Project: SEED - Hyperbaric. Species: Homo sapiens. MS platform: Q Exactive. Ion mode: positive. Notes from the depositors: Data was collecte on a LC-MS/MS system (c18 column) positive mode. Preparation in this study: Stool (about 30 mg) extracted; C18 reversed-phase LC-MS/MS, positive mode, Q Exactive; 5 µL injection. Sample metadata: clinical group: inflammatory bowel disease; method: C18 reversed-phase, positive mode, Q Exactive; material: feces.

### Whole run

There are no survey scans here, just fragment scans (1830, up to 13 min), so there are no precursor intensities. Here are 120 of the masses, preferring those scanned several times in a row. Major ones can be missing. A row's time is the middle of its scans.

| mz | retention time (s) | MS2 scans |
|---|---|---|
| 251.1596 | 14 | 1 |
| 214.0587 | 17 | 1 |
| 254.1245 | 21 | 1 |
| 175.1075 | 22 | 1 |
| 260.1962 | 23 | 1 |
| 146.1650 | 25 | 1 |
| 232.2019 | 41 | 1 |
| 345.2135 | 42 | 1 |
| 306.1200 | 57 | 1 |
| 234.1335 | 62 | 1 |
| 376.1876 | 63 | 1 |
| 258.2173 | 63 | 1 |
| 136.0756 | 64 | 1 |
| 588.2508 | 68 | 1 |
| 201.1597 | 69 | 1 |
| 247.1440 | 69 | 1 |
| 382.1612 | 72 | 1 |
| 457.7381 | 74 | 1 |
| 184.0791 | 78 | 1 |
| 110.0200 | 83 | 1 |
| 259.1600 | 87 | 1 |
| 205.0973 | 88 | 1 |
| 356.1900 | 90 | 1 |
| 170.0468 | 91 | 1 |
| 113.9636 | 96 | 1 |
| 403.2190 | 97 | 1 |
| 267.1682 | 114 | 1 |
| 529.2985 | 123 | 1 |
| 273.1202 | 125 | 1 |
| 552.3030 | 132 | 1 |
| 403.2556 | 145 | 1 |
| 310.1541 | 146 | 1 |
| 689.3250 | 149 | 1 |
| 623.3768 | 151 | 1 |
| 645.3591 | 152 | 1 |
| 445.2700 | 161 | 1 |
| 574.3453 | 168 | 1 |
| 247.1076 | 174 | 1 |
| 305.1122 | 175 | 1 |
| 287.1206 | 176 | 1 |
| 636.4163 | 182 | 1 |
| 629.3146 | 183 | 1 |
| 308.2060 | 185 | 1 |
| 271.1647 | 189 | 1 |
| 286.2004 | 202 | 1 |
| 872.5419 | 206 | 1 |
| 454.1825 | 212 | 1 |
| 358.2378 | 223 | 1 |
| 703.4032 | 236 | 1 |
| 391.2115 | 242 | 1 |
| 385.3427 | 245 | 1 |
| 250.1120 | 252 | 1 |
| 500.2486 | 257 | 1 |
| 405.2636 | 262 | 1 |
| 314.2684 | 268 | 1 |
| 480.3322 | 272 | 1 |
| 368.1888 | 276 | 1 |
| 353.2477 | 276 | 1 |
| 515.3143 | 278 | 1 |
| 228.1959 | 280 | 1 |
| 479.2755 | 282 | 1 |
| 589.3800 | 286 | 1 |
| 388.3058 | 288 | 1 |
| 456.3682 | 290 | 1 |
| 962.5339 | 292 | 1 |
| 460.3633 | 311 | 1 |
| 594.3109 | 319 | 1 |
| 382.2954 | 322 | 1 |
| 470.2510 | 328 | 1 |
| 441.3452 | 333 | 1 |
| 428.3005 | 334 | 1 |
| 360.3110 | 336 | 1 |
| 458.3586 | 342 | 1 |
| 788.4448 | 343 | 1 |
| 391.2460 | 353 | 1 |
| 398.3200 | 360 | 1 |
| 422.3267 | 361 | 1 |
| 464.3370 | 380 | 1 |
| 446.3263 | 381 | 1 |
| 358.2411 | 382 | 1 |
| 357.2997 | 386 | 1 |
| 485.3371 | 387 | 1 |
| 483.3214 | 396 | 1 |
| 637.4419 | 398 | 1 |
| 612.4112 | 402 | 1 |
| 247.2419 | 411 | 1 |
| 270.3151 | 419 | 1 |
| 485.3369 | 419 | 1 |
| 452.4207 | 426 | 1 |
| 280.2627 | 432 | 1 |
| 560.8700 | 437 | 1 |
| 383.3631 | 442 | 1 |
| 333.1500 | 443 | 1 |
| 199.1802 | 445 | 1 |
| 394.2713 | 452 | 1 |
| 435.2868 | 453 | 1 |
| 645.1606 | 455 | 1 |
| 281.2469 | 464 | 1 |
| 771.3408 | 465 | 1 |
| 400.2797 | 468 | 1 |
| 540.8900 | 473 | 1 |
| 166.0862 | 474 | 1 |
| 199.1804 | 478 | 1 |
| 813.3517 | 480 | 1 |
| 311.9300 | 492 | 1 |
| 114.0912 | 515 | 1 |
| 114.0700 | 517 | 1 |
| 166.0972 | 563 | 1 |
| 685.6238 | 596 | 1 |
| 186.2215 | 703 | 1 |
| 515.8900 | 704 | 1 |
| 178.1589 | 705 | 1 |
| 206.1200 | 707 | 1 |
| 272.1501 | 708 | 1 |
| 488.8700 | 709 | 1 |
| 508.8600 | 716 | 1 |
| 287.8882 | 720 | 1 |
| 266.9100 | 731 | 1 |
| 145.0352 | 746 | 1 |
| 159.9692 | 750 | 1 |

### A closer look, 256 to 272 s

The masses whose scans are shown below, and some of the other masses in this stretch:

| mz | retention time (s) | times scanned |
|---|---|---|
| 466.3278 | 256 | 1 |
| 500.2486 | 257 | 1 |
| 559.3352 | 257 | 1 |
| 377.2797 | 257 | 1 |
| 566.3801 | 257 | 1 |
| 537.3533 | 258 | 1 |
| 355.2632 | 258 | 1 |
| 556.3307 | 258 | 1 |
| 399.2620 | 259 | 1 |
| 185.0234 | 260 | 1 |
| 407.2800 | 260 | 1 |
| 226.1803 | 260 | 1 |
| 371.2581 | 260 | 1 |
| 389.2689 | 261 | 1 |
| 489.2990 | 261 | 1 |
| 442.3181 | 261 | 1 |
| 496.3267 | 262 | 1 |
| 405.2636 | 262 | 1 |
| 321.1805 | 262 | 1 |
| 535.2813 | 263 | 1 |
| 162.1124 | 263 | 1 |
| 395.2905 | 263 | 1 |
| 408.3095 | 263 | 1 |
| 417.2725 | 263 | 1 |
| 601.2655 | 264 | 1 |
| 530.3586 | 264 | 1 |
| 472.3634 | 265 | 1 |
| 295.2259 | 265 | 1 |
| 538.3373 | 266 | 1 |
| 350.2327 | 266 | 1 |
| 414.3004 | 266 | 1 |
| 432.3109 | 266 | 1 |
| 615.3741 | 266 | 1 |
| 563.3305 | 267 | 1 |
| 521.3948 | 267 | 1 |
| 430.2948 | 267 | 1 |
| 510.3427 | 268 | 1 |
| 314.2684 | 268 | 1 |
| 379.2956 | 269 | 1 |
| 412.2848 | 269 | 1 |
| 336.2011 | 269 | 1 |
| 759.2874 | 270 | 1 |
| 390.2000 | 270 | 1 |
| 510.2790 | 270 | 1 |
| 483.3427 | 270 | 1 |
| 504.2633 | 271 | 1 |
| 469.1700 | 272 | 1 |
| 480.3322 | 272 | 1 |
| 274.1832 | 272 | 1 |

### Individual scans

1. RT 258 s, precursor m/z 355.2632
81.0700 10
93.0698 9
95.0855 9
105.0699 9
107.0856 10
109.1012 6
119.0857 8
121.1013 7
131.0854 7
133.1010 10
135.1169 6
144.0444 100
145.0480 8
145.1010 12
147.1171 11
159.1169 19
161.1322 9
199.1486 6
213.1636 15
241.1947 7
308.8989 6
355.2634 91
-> C24H35O2+; most likely C24H38O4 as [M+H-2H2O]+. No structure assigned.

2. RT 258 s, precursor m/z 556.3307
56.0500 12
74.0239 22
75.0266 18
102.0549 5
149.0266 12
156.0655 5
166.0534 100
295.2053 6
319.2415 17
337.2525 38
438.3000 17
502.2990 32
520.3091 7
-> C29H50NO7S+; most likely C29H49NO7S as [M+H]+. No structure assigned. Estimated probability 0.98. Likely class: Steroids and steroid derivatives.
Assigned peaks: 520.3091 = C29H46NO5S+ loss of 2 H2O; 502.2990 = C29H44NO4S+ loss of 3 H2O; 438.3000 = C28H40NO3+; 295.2053 = C21H27O+; 166.0534 = C5H12NO3S+; 156.0655 = C7H10NO3+; 149.0266 = C5H9O3S+; 102.0549 = C4H8NO2+; 75.0266 = C3H7S+; 74.0239 = C2H4NO2+; 56.0500 = C3H6N+
Candidates for C29H49NO7S [M+H]+, with the chance of each: CC(CCC(=O)NC(CCS(C)=O)C(=O)O)C1CCC2C3C(O)CC4CC(O)CCC4(C)C3CC(O)C12C (in silico) 17%; CC(CCC(=O)NC(CCS(C)=O)C(=O)O)C1CCC2C3C(O)C(O)C4CC(O)CCC4(C)C3CCC12C (in silico) 4%; not listed 79%

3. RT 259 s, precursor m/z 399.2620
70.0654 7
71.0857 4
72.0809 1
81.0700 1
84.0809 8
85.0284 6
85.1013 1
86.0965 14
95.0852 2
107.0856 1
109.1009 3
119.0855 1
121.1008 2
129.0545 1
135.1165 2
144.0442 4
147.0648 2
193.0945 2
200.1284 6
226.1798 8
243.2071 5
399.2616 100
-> Ion formula probably C22H36N2NaO3+. This ion alone may not settle the call. Estimated probability 0.81.
Assigned peaks: 399.2616 = C22H36N2NaO3+ (precursor); 243.2071 = C13H27N2O2+; 226.1798 = C13H24NO2+; 200.1284 = C10H18NO3+; 193.0945 = C8H14N2NaO2+; 144.0442 = C9H6NO+; 135.1165 = C10H15+; 129.0545 = C6H9O3+; 121.1008 = C9H13+; 119.0855 = C9H11+; 109.1009 = C8H13+; 107.0856 = C8H11+; 95.0852 = C7H11+; 86.0965 = C5H12N+; 85.1013 = C6H13+; 85.0284 = C4H5O2+; 84.0809 = C5H10N+; 81.0700 = C6H9+; 72.0809 = C4H10N+; 71.0857 = C5H11+; 70.0654 = C4H8N+

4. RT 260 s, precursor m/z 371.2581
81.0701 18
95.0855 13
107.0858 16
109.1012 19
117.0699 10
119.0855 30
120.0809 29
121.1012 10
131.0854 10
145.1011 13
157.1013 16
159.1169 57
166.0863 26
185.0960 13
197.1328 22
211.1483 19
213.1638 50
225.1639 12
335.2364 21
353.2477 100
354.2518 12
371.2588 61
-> Precursor ion composition C24H35O3+; no structure assigned.
Assigned peaks: 371.2588 = C24H35O3+ (precursor); 353.2477 = C24H33O2+ loss of H2O; 335.2364 = C24H31O+ loss of 2 H2O; 225.1639 = C17H21+; 213.1638 = C16H21+; 211.1483 = C16H19+; 197.1328 = C15H17+; 185.0960 = C13H13O+; 159.1169 = C12H15+; 157.1013 = C12H13+; 145.1011 = C11H13+; 131.0854 = C10H11+; 121.1012 = C9H13+; 119.0855 = C9H11+; 117.0699 = C9H9+; 109.1012 = C8H13+; 107.0858 = C8H11+; 95.0855 = C7H11+; 81.0701 = C6H9+

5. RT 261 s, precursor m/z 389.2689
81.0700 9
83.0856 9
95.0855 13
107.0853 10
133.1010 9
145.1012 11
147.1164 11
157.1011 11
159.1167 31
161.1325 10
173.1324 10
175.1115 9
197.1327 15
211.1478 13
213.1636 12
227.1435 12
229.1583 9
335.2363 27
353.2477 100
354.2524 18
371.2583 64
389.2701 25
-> The ion is C24H37O4+. Estimated probability 1.00. Likely class: Steroids and steroid derivatives.
Assigned peaks: 389.2701 = C24H37O4+ (precursor); 371.2583 = C24H35O3+ loss of H2O; 353.2477 = C24H33O2+ loss of 2 H2O; 335.2363 = C24H31O+ loss of 3 H2O; 229.1583 = C16H21O+; 227.1435 = C16H19O+; 213.1636 = C16H21+; 211.1478 = C16H19+; 197.1327 = C15H17+; 175.1115 = C12H15O+; 173.1324 = C13H17+; 161.1325 = C12H17+; 159.1167 = C12H15+; 157.1011 = C12H13+; 147.1164 = C11H15+; 145.1012 = C11H13+; 133.1010 = C10H13+; 107.0853 = C8H11+; 95.0855 = C7H11+; 83.0856 = C6H11+; 81.0700 = C6H9+

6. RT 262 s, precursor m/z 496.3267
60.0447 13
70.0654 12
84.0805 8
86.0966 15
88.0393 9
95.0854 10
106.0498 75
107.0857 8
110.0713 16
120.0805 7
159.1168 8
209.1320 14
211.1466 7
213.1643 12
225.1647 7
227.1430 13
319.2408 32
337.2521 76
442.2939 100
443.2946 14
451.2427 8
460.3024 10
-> Tentative: Ser-CA (C27H45NO7, [M+H]+), CC(CCC(=O)NC(CO)C(=O)O)C1CCC2C3C(O)CC4CC(O)CCC4(C)C3CC(O)C12C, or a close isomer. Class: Lipids and lipid-like molecules > Steroids and steroid derivatives.
Assigned peaks: 442.2939 = C27H40NO4+ loss of 3 H2O; 337.2521 = C24H33O+; 227.1430 = C16H19O+; 213.1643 = C16H21+; 209.1320 = C16H17+; 106.0498 = C3H8NO3+; 88.0393 = C3H6NO2+; 60.0447 = C2H6NO+

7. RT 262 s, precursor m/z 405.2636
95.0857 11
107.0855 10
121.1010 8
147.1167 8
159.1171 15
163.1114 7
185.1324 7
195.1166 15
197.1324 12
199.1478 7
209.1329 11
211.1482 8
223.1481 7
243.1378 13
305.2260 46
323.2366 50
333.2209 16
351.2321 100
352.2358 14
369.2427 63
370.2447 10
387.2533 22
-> Level 2: 3a-7,12-diketo-cholanic-acid | C24H36O5 | [M+H]+ | OC1CCC2(C)C(CC(=O)C3C2CC(=O)C2(C)C(C(C)CCC(=O)O)CCC32)C1 A positional isomer or stereoisomer could give the same spectrum. (Steroids and steroid derivatives).
Assigned peaks: 387.2533 = C24H35O4+ loss of H2O; 369.2427 = C24H33O3+ loss of 2 H2O; 351.2321 = C24H31O2+ loss of 3 H2O; 333.2209 = C24H29O+; 323.2366 = C23H31O+; 305.2260 = C23H29+; 243.1378 = C16H19O2+; 211.1482 = C16H19+; 209.1329 = C16H17+; 199.1478 = C15H19+; 197.1324 = C15H17+; 195.1166 = C15H15+; 185.1324 = C14H17+; 163.1114 = C11H15O+; 159.1171 = C12H15+; 147.1167 = C11H15+; 121.1010 = C9H13+; 107.0855 = C8H11+; 95.0857 = C7H11+

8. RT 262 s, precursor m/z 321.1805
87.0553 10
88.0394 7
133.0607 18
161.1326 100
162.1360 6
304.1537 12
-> The ion is C17H25N2O4+. Estimated probability 0.99.
Assigned peaks: 304.1537 = C17H22NO4+ loss of NH3; 161.1326 = C12H17+; 133.0607 = C4H9N2O3+; 88.0394 = C3H6NO2+; 87.0553 = C3H7N2O+

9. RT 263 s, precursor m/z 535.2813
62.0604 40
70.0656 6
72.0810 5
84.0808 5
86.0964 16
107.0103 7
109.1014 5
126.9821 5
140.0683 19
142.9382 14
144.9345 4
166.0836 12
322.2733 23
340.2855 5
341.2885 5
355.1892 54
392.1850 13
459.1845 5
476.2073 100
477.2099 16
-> Neutral losses: C3H9N to 476.2073. Fragments with one fitting formula: 86.0964 C5H12N+, 70.0656 C4H8N+, 62.0604 C2H8NO+. Possible markers: 86.0964 (leucine or isoleucine immonium).

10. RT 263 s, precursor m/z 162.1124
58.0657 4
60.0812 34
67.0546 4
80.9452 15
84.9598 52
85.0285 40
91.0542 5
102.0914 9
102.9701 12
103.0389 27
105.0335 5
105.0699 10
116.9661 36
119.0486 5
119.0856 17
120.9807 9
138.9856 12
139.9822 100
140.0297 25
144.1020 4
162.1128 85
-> The ion is C7H16NO3+. Some main peaks are unassigned, so the spectrum may be mixed.

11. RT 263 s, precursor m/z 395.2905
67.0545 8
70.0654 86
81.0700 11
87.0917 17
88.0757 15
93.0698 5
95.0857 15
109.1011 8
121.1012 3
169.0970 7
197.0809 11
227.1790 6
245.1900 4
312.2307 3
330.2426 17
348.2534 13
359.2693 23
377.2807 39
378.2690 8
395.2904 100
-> C22H39N2O4+; most likely C22H38N2O4 as [M+H]+. No structure assigned. Estimated probability 0.80.
Assigned peaks: 395.2904 = C22H39N2O4+ (precursor); 377.2807 = C22H37N2O3+ loss of H2O; 359.2693 = C22H35N2O2+ loss of 2 H2O; 348.2534 = C21H34NO3+ loss of CH5NO; 330.2426 = C21H32NO2+; 245.1900 = C17H25O+; 197.0809 = C10H13O4+; 169.0970 = C8H13N2O2+; 121.1012 = C9H13+; 109.1011 = C8H13+; 95.0857 = C7H11+; 93.0698 = C7H9+; 88.0757 = C4H10NO+; 87.0917 = C4H11N2+; 81.0700 = C6H9+; 70.0654 = C4H8N+; 67.0545 = C5H7+

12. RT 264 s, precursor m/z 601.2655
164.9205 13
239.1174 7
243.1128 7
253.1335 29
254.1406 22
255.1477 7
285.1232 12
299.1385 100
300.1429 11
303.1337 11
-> The ion is C33H37N4O7+. Estimated probability 0.95. Likely class: Tetrapyrroles and derivatives.
Assigned peaks: 303.1337 = C16H19N2O4+; 299.1385 = C17H19N2O3+; 285.1232 = C16H17N2O3+; 254.1406 = C16H18N2O+•; 253.1335 = C16H17N2O+; 243.1128 = C14H15N2O2+; 239.1174 = C15H15N2O+

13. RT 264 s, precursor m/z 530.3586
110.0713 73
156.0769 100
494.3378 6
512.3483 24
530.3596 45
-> His-CDCA, C30H47N3O5, [M+H]+, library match (level 2). SMILES CC(CCC(=O)NC(Cc1c[nH]cn1)C(=O)O)C1CCC2C3C(O)CC4CC(O)CCC4(C)C3CCC12C Ambiguous: His-HDCA (CC(CCC(=O)NC(Cc1c[nH]cn1)C(=O)O)C1CCC2C3CC(O)C4CC(O)CCC4(C)C3CCC12C) fits too.
Assigned peaks: 530.3596 = C30H48N3O5+ (precursor); 512.3483 = C30H46N3O4+ loss of H2O; 494.3378 = C30H44N3O3+ loss of 2 H2O; 156.0769 = C6H10N3O2+; 110.0713 = C5H8N3+

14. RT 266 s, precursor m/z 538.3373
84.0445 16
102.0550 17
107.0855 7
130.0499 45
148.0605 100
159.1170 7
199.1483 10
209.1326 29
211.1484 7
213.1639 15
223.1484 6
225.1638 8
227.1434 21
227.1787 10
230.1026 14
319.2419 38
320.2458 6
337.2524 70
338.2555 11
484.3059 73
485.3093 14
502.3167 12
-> Glu-CA, C29H47NO8, [M+H]+, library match (level 2). SMILES CC(CCC(=O)NC(CCC(=O)O)C(=O)O)C1CCC2C3C(O)CC4CC(O)CCC4(C)C3CC(O)C12C.
Assigned peaks: 502.3167 = C29H44NO6+ loss of 2 H2O; 484.3059 = C29H42NO5+ loss of 3 H2O; 230.1026 = C10H16NO5+; 227.1787 = C17H23+; 227.1434 = C16H19O+; 225.1638 = C17H21+; 223.1484 = C17H19+; 213.1639 = C16H21+; 211.1484 = C16H19+; 209.1326 = C16H17+; 199.1483 = C15H19+; 159.1170 = C12H15+; 148.0605 = C5H10NO4+; 130.0499 = C5H8NO3+; 107.0855 = C8H11+; 102.0550 = C4H8NO2+; 84.0445 = C4H6NO+

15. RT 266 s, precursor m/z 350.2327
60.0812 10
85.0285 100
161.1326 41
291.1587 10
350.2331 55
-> The ion is C20H32NO4+. Estimated probability 1.00. Likely class: Fatty Acyls.
Assigned peaks: 350.2331 = C20H32NO4+ (precursor); 291.1587 = C17H23O4+ loss of C3H9N; 161.1326 = C12H17+; 85.0285 = C4H5O2+; 60.0812 = C3H10N+

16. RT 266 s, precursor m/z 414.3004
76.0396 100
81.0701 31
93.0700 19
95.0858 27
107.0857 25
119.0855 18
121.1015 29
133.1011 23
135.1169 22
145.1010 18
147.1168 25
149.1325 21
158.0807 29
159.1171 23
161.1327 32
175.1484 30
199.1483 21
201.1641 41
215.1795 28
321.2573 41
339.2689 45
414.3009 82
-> The ion is C26H40NO3+. Estimated probability 1.00. Likely class: Steroids and steroid derivatives.
Assigned peaks: 414.3009 = C26H40NO3+ (precursor); 339.2689 = C24H35O+ loss of C2H5NO2; 321.2573 = C24H33+ loss of C2H7NO3; 215.1795 = C16H23+; 201.1641 = C15H21+; 199.1483 = C15H19+; 175.1484 = C13H19+; 161.1327 = C12H17+; 159.1171 = C12H15+; 158.0807 = C7H12NO3+; 149.1325 = C11H17+; 147.1168 = C11H15+; 145.1010 = C11H13+; 135.1169 = C10H15+; 133.1011 = C10H13+; 121.1015 = C9H13+; 119.0855 = C9H11+; 107.0857 = C8H11+; 95.0858 = C7H11+; 93.0700 = C7H9+; 81.0701 = C6H9+; 76.0396 = C2H6NO2+

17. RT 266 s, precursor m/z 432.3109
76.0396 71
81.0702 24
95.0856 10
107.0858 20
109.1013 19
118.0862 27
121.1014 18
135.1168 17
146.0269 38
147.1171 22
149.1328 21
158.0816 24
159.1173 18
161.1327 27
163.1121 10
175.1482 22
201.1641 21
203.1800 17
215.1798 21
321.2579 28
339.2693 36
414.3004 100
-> [M+H-H2O]+ of C26H43NO5; probably Glycoursodeoxycholic acid, CC(CCC(=O)NCC(=O)O)C1CCC2C3C(O)CC4CC(O)CCC4(C)C3CCC12C or a near isomer. Estimated probability 0.90. Likely class: Steroids and steroid derivatives.
Assigned peaks: 414.3004 = C26H40NO3+ loss of H2O; 339.2693 = C24H35O+ loss of C2H7NO3; 321.2579 = C24H33+; 215.1798 = C16H23+; 203.1800 = C15H23+; 201.1641 = C15H21+; 175.1482 = C13H19+; 163.1121 = C11H15O+; 161.1327 = C12H17+; 159.1173 = C12H15+; 158.0816 = C7H12NO3+; 149.1328 = C11H17+; 147.1171 = C11H15+; 135.1168 = C10H15+; 121.1014 = C9H13+; 118.0862 = C5H12NO2+; 109.1013 = C8H13+; 107.0858 = C8H11+; 95.0856 = C7H11+; 81.0702 = C6H9+; 76.0396 = C2H6NO2+
Candidates, with the chance of each: Glycoursodeoxycholic acid, CC(CCC(=O)NCC(=O)O)C1CCC2C3C(O)CC4CC(O)CCC4(C)C3CCC12C as [M+H-H2O]+ 35%; CC(CCC(=O)NCC(=O)O)C1CCC2C3CC=C4CC(O)CCC4(C)C3CCC12C as [M+H]+ 9%; glycodeoxycholic acid, CC(CCC(=O)NCC(=O)O)C1CCC2C3CCC4CC(O)CCC4(C)C3CC(O)C12C as [M+H-H2O]+ 8%; Glycohyodeoxycholic acid, CC(CCC(=O)NCC(=O)O)C1CCC2C3CC(O)C4CC(O)CCC4(C)C3CCC12C as [M+H-H2O]+ 5%; not listed 43%

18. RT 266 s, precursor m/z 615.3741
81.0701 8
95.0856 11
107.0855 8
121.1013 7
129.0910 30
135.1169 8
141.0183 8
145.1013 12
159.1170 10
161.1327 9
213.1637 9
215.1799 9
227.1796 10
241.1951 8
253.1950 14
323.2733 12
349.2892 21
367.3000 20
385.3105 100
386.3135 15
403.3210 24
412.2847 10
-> C32H55O11+; most likely C32H54O11 as [M+H]+. No structure assigned. Estimated probability 0.93. Likely class: Steroids and steroid derivatives.
Assigned peaks: 403.3210 = C26H43O3+; 385.3105 = C26H41O2+; 323.2733 = C24H35+; 253.1950 = C19H25+; 241.1951 = C18H25+; 227.1796 = C17H23+; 215.1799 = C16H23+; 213.1637 = C16H21+; 161.1327 = C12H17+; 159.1170 = C12H15+; 145.1013 = C11H13+; 141.0183 = C6H5O4+; 135.1169 = C10H15+; 129.0910 = C7H13O2+; 121.1013 = C9H13+; 107.0855 = C8H11+; 95.0856 = C7H11+; 81.0701 = C6H9+

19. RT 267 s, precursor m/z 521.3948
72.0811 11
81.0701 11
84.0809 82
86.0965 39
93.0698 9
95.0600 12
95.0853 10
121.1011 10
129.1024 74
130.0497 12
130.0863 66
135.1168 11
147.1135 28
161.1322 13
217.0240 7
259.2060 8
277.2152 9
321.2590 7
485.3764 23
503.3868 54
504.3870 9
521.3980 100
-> C30H53N2O5+; most likely C30H52N2O5 as [M+H]+. No structure assigned. Estimated probability 0.93. Likely class: Steroids and steroid derivatives.
Assigned peaks: 521.3980 = C30H53N2O5+ (precursor); 277.2152 = C18H29O2+; 259.2060 = C18H27O+; 161.1322 = C12H17+; 147.1135 = C6H15N2O2+; 135.1168 = C10H15+; 130.0863 = C6H12NO2+; 130.0497 = C5H8NO3+; 129.1024 = C6H13N2O+; 121.1011 = C9H13+; 95.0853 = C7H11+; 95.0600 = C5H7N2+; 93.0698 = C7H9+; 86.0965 = C5H12N+; 84.0809 = C5H10N+; 81.0701 = C6H9+; 72.0811 = C4H10N+

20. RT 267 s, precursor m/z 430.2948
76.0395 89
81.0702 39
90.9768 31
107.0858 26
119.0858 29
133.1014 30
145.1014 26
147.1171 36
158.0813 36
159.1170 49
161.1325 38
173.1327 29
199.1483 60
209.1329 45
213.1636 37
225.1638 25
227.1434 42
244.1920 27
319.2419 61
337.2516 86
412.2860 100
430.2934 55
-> The ion is C26H40NO4+. Estimated probability 1.00.
Assigned peaks: 430.2934 = C26H40NO4+ (precursor); 412.2860 = C26H38NO3+ loss of H2O; 337.2516 = C24H33O+ loss of C2H7NO3; 319.2419 = C24H31+; 227.1434 = C16H19O+; 225.1638 = C17H21+; 213.1636 = C16H21+; 209.1329 = C16H17+; 199.1483 = C15H19+; 173.1327 = C13H17+; 161.1325 = C12H17+; 159.1170 = C12H15+; 158.0813 = C7H12NO3+; 147.1171 = C11H15+; 145.1014 = C11H13+; 133.1014 = C10H13+; 119.0858 = C9H11+; 107.0858 = C8H11+; 81.0702 = C6H9+; 76.0395 = C2H6NO2+

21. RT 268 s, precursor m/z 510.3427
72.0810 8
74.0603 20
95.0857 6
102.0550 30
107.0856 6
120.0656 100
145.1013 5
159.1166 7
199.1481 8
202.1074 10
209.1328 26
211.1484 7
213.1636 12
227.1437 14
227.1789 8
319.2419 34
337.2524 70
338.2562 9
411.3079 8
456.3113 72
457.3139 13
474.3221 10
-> Thr-CA, C28H47NO7, [M+H]+, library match (level 2). SMILES CC(O)C(NC(=O)CCC(C)C1CCC2C3C(O)CC4CC(O)CCC4(C)C3CC(O)C12C)C(=O)O.
Assigned peaks: 474.3221 = C28H44NO5+ loss of 2 H2O; 456.3113 = C28H42NO4+ loss of 3 H2O; 227.1789 = C17H23+; 227.1437 = C16H19O+; 213.1636 = C16H21+; 211.1484 = C16H19+; 209.1328 = C16H17+; 202.1074 = C9H16NO4+; 199.1481 = C15H19+; 159.1166 = C12H15+; 145.1013 = C11H13+; 120.0656 = C4H10NO3+; 107.0856 = C8H11+; 102.0550 = C4H8NO2+; 95.0857 = C7H11+

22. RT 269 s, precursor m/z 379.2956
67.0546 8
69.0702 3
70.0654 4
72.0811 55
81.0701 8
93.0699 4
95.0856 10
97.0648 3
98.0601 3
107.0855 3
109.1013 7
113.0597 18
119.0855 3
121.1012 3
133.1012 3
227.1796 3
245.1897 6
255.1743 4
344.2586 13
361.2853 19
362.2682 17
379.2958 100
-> C22H39N2O3+; most likely C22H38N2O3 as [M+H]+. No structure assigned. Estimated probability 0.84.
Assigned peaks: 379.2958 = C22H39N2O3+ (precursor); 362.2682 = C22H36NO3+ loss of NH3; 361.2853 = C22H37N2O2+ loss of H2O; 344.2586 = C22H34NO2+ loss of H2O + NH3; 245.1897 = C17H25O+; 133.1012 = C10H13+; 121.1012 = C9H13+; 119.0855 = C9H11+; 113.0597 = C6H9O2+; 109.1013 = C8H13+; 107.0855 = C8H11+; 98.0601 = C5H8NO+; 97.0648 = C6H9O+; 95.0856 = C7H11+; 93.0699 = C7H9+; 81.0701 = C6H9+; 72.0811 = C4H10N+; 70.0654 = C4H8N+; 69.0702 = C5H9+; 67.0546 = C5H7+

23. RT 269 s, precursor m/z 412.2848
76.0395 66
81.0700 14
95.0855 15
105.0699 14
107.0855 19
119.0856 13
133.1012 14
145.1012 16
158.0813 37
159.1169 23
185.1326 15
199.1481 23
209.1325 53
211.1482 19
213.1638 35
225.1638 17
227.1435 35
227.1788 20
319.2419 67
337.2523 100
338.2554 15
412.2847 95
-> The ion is C26H38NO3+. Estimated probability 0.99.
Assigned peaks: 412.2847 = C26H38NO3+ (precursor); 337.2523 = C24H33O+ loss of C2H5NO2; 319.2419 = C24H31+ loss of C2H7NO3; 227.1788 = C17H23+; 227.1435 = C16H19O+; 225.1638 = C17H21+; 213.1638 = C16H21+; 211.1482 = C16H19+; 209.1325 = C16H17+; 199.1481 = C15H19+; 185.1326 = C14H17+; 159.1169 = C12H15+; 158.0813 = C7H12NO3+; 145.1012 = C11H13+; 133.1012 = C10H13+; 119.0856 = C9H11+; 107.0855 = C8H11+; 105.0699 = C8H9+; 95.0855 = C7H11+; 81.0700 = C6H9+; 76.0395 = C2H6NO2+

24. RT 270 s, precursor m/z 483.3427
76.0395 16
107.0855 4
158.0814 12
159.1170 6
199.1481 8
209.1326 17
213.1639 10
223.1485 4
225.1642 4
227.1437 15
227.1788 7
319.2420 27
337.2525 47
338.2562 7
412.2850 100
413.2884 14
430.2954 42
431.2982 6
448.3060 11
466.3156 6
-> Neutral formula C26H43NO6 ([M+NH4]+); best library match glycocholic acid, SMILES CC(CCC(O)=NCC(=O)O)C1CCC2C3C(O)CC4CC(O)CCC4(C)C3CC(O)C12C.
Assigned peaks: 430.2954 = C26H40NO4+ loss of 2 H2O + NH3; 412.2850 = C26H38NO3+; 337.2525 = C24H33O+; 319.2420 = C24H31+; 227.1788 = C17H23+; 227.1437 = C16H19O+; 225.1642 = C17H21+; 223.1485 = C17H19+; 213.1639 = C16H21+; 209.1326 = C16H17+; 199.1481 = C15H19+; 159.1170 = C12H15+; 158.0814 = C7H12NO3+; 107.0855 = C8H11+; 76.0395 = C2H6NO2+

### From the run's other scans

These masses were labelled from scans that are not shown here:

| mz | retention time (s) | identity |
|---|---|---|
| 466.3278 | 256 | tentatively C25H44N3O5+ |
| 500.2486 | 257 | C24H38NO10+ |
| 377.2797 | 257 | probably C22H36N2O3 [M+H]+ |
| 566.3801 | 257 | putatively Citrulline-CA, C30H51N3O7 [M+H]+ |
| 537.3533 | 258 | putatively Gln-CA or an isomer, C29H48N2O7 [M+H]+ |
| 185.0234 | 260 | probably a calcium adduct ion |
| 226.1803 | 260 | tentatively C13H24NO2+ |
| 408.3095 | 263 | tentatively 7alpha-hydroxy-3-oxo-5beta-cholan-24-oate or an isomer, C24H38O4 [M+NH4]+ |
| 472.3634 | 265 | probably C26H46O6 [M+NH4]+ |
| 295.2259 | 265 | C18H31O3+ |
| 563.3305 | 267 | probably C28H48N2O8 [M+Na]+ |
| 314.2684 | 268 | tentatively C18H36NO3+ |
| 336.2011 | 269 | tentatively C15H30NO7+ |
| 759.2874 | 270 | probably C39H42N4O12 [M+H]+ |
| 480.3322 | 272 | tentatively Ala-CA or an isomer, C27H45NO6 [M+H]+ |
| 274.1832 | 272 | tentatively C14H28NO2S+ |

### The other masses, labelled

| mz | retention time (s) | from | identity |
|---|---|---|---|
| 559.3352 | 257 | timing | probably [M+Na]+ of the molecule that gives 537.3533 (putatively Gln-CA or an isomer) |
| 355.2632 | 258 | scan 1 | probably C24H38O4 [M+H-2H2O]+ |
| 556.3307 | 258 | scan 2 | probably C29H49NO7S [M+H]+ |
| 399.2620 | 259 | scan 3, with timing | probably [M+Na]+ of the molecule that gives 377.2797 (C22H36N2O3) |
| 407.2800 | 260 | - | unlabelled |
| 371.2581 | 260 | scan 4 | C24H35O3+ |
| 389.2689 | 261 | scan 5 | C24H37O4+ |
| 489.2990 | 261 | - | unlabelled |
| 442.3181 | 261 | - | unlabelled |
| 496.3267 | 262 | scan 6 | tentatively Ser-CA or an isomer, C27H45NO7 [M+H]+ |
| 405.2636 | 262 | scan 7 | putatively 3a-7,12-diketo-cholanic-acid, C24H36O5 [M+H]+ |
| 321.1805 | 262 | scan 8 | C17H25N2O4+ |
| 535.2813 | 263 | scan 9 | unlabelled |
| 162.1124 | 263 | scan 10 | probably C7H16NO3+ (the spectrum may be mixed) |
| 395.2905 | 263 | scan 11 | probably C22H38N2O4 [M+H]+ |
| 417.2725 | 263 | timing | probably [M+Na]+ of the molecule that gives 395.2905 (C22H38N2O4) |
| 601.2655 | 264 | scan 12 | C33H37N4O7+ |
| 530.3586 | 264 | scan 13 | putatively His-CDCA or an isomer, C30H47N3O5 [M+H]+ |
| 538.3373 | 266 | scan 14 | putatively Glu-CA, C29H47NO8 [M+H]+ |
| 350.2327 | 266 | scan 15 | C20H32NO4+ |
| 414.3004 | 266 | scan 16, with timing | probably [M+H-2H2O]+ of the molecule that gives 432.3109 (likely Glycoursodeoxycholic acid or an isomer) |
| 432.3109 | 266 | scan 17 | likely Glycoursodeoxycholic acid or an isomer, C26H43NO5 [M+H-H2O]+ |
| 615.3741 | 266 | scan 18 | probably C32H54O11 [M+H]+ |
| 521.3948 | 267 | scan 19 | probably C30H52N2O5 [M+H]+ |
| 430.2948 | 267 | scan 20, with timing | probably [M+H-2H2O]+ of the molecule that gives 483.3427 (putatively glycocholic acid) |
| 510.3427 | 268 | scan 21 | putatively Thr-CA, C28H47NO7 [M+H]+ |
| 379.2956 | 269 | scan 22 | probably C22H38N2O3 [M+H]+ |
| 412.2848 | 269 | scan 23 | C26H38NO3+ |
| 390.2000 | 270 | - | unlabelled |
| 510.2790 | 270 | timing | probably [M+2Na-H]+ of the molecule that gives 483.3427 (putatively glycocholic acid) |
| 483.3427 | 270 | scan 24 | putatively glycocholic acid, C26H43NO6 [M+NH4]+ |
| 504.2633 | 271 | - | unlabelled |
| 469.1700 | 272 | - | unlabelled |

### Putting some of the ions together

- At 257 s, 2 masses probably come from one molecule, C22H36N2O3: 377.2797 [M+H]+ and 399.2620 [M+Na]+.
- At 258 s, 2 masses probably come from one molecule, putatively Gln-CA or an isomer (C29H48N2O7): 537.3533 [M+H]+ and 559.3352 [M+Na]+.
- At 263 s, 2 masses probably come from one molecule, C22H38N2O4: 395.2905 [M+H]+ and 417.2725 [M+Na]+.
- At 266 s, 2 masses probably come from one molecule, likely Glycoursodeoxycholic acid or an isomer (C26H43NO5): 432.3109 [M+H-H2O]+ and 414.3004 [M+H-2H2O]+.
- At 270 s, 3 masses probably come from one molecule, putatively glycocholic acid (C26H43NO6): 483.3427 [M+NH4]+, 430.2948 [M+H-2H2O]+ and 510.2790 [M+2Na-H]+.